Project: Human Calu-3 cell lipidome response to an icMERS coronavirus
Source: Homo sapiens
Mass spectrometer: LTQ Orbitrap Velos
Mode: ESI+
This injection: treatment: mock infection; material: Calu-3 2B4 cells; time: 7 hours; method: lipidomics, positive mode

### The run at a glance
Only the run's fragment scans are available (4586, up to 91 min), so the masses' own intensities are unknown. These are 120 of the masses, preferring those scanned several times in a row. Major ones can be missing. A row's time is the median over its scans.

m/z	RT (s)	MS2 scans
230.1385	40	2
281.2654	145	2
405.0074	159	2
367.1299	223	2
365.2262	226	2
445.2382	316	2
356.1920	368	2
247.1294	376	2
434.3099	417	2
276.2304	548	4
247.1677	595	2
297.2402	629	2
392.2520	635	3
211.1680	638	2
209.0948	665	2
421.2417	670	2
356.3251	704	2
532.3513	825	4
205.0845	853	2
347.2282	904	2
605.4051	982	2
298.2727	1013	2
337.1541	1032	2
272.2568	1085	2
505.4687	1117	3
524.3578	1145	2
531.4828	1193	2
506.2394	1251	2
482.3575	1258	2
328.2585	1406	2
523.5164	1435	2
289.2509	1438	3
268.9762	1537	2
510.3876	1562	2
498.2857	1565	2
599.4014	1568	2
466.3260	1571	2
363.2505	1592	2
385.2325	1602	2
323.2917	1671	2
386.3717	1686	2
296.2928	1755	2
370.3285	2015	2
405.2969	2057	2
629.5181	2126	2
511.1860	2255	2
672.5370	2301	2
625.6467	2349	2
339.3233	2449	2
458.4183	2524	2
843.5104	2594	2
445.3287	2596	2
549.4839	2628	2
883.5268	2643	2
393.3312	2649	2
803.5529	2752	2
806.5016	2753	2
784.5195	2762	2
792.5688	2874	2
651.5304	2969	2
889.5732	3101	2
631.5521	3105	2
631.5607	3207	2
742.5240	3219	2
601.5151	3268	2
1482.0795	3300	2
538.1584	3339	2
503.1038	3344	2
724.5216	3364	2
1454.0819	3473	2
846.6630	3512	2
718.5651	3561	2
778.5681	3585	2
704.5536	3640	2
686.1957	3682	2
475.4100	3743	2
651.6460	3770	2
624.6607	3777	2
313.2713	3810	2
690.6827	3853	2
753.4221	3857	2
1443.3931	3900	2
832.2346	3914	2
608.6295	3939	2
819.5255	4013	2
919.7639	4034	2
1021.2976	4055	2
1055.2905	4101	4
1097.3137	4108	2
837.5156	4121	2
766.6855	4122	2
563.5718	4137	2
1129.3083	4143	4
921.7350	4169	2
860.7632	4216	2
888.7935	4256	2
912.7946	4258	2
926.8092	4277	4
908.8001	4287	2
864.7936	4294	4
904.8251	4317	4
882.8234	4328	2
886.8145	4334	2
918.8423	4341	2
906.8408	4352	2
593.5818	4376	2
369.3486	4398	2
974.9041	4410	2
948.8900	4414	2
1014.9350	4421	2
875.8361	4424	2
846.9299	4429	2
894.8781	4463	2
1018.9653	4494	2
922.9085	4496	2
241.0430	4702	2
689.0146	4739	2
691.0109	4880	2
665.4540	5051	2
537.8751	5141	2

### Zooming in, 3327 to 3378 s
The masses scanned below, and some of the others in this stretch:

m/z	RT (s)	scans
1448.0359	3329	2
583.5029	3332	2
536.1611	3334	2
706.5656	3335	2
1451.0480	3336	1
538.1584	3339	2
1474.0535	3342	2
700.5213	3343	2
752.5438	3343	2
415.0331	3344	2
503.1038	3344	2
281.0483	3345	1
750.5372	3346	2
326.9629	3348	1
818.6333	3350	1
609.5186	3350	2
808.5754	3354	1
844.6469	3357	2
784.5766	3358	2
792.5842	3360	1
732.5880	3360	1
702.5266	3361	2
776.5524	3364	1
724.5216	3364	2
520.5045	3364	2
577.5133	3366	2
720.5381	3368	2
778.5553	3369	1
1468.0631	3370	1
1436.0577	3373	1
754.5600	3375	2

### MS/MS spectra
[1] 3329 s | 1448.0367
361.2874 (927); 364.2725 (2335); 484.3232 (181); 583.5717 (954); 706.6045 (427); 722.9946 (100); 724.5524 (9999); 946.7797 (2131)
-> Best ion formula, uncertain: C82H149N2O14P2+. This ion alone may not settle the call. Some main peaks are unassigned, so the spectrum may be mixed.

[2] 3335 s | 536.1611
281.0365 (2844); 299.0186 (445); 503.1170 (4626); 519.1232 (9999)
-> Reads as siloxane background ion. This scan alone may not settle the call. Estimated probability 0.93.

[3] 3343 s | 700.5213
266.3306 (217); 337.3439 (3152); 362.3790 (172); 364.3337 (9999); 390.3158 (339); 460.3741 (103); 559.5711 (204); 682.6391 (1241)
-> Composition C39H75NO7P+; not identified further. This scan alone may not settle the call. Estimated probability 0.97.
Assigned peaks:
  337.3439 C23H45O+

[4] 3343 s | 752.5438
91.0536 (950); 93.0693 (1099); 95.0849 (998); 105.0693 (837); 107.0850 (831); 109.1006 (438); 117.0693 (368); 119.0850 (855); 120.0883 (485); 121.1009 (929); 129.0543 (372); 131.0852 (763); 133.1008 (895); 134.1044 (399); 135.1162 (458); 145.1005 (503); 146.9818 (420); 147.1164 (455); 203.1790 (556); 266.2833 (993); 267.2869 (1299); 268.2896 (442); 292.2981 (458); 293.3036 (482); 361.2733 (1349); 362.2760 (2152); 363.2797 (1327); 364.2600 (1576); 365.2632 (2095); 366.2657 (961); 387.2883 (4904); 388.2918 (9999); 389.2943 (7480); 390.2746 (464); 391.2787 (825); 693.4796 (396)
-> Fragments with one fitting formula: 145.1005 C11H13+, 133.1008 C10H13+, 131.0852 C10H11+, 121.1009 C9H13+, 119.0850 C9H11+, 107.0850 C8H11+, 105.0693 C8H9+, 95.0849 C7H11+, 93.0693 C7H9+, 91.0536 C7H7+.

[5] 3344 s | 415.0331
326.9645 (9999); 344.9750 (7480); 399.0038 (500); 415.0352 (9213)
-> Reads as inorganic or metal-containing ion. Estimated probability 0.80.

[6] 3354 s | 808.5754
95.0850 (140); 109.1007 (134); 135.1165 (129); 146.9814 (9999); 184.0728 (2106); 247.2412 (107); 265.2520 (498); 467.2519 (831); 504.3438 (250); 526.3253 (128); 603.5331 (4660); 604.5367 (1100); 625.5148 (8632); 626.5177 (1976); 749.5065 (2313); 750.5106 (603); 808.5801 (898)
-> Composition C44H84NNaO8P+; not identified further. Estimated probability 0.95.
Assigned peaks:
  146.9814 C2H5NaO4P+
  265.2520 C18H33O+
  467.2519 C23H41NaO6P+
  603.5331 C39H71O4+
  749.5065 C41H75NaO8P+ (C3H9N lost)
  808.5801 precursor

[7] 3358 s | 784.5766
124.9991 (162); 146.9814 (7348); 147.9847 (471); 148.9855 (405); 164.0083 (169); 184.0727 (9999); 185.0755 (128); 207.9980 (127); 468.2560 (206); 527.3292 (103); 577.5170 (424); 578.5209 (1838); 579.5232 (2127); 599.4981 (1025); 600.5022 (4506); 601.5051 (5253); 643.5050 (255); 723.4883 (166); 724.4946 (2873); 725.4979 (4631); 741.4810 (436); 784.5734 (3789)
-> Probably PC 36:3, C44H82NO8P, as [M+H]+. This scan alone may not settle the call. Estimated probability 0.75.
Assigned peaks:
  184.0727 C5H15NO4P+
  577.5170 C37H69O4+
  601.5051 C38H67NO4+•
  784.5734 precursor

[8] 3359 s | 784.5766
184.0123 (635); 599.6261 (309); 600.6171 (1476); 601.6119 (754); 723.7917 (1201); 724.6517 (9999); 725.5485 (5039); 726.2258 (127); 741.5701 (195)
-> Best ion formula, uncertain: C44H83NO8P+. This scan alone may not settle the call. Some main peaks are unassigned, so the spectrum may be mixed.

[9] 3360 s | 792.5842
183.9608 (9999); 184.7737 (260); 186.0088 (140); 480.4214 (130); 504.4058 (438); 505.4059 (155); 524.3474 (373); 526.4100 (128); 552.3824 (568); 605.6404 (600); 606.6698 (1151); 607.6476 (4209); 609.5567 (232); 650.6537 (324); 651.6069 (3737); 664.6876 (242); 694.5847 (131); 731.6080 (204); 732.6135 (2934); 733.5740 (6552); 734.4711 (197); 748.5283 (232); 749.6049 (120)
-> Best ion formula, uncertain: C46H83NO7P+. Some main peaks are unassigned, so the spectrum may be mixed.

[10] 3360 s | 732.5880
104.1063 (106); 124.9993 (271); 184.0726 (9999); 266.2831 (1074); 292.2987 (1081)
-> Level 3: PC O-33:1 | C41H82NO7P | [M+H]+. Only the total of carbons and double bonds is known.
Assigned peaks:
  184.0726 C5H15NO4P+
  266.2831 C18H36N+
  292.2987 C20H38N+

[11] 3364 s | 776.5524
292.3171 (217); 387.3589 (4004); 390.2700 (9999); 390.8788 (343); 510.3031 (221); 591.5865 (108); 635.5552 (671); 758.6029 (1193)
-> Appears at about the same time as scan 10, and the two masses fit one molecule, C41H82NO7P, as [M+H]+ there and [M+2Na-H]+ here. Without that clue: Best ion formula, uncertain: C45H79NO7P+.

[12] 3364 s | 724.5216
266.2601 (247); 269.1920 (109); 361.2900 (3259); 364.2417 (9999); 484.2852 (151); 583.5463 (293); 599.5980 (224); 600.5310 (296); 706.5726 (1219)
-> Best ion formula, uncertain: C41H75NO7P+. This scan alone may not settle the call.

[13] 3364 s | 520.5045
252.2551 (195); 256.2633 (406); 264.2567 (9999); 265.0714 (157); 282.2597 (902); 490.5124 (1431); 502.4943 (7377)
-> Composition C34H66NO2+; not identified further. This scan alone may not settle the call. Some main peaks are unassigned, so the spectrum may be mixed.

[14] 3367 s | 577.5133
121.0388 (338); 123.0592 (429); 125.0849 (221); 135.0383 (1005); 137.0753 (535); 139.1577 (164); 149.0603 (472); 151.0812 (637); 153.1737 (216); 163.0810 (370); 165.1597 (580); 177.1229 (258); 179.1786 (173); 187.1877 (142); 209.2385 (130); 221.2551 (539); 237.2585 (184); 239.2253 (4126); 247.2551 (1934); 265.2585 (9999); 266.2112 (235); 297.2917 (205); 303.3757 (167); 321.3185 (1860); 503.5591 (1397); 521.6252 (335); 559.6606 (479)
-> Best ion formula, uncertain: C37H69O4+. This scan alone may not settle the call.

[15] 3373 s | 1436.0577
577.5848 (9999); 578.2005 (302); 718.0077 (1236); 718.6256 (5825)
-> Best ion formula, uncertain: C78H153N2O16P2+. This ion alone may not settle the call. Some main peaks are unassigned, so the spectrum may be mixed.

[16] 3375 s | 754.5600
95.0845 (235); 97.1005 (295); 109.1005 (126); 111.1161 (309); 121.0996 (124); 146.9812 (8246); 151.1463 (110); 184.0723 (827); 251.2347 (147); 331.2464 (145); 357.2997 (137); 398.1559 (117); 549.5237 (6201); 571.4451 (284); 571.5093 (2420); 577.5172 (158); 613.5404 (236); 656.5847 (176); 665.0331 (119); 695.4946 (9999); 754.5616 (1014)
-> Best ion formula, uncertain: C43H79NO7P+. The selected precursor is its M+2 isotope peak.

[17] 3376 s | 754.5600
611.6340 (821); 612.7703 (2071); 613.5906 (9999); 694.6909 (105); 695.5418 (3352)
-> Best ion formula, uncertain: C43H79NO7P+. The selected precursor is its M+2 isotope peak. Estimated probability 0.77.

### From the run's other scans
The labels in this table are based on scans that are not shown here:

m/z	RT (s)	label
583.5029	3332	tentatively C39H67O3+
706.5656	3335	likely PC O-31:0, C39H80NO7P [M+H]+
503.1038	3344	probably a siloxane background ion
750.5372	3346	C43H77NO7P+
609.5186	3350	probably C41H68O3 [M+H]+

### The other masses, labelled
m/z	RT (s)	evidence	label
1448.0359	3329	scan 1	tentatively C82H149N2O14P2+ (the spectrum may be mixed)
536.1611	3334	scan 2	probably a siloxane background ion
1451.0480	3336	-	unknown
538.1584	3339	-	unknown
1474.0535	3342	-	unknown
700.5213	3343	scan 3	probably C39H75NO7P+
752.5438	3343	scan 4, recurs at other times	unknown (perhaps background, or a peak's tail)
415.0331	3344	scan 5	probably an inorganic or metal-containing ion
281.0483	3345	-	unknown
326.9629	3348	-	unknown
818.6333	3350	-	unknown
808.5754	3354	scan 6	C44H84NNaO8P+
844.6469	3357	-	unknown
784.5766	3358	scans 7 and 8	likely PC 36:3, C44H82NO8P [M+H]+
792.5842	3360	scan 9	tentatively C46H83NO7P+ (the spectrum may be mixed)
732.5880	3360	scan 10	PC O-33:1, C41H82NO7P [M+H]+
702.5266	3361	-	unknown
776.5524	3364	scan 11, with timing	tentatively C45H79NO7P+, though it may just be [M+2Na-H]+ of the molecule that gives 732.5880 (PC O-33:1)
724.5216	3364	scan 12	tentatively C41H75NO7P+
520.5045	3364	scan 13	probably C34H66NO2+ (the spectrum may be mixed)
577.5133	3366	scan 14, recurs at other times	tentatively C37H69O4+ (perhaps background, or a peak's tail)
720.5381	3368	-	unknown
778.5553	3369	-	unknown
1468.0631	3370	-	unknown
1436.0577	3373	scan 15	tentatively C78H153N2O16P2+ (the spectrum may be mixed)
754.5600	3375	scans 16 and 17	perhaps an isotope peak of C43H79NO7P+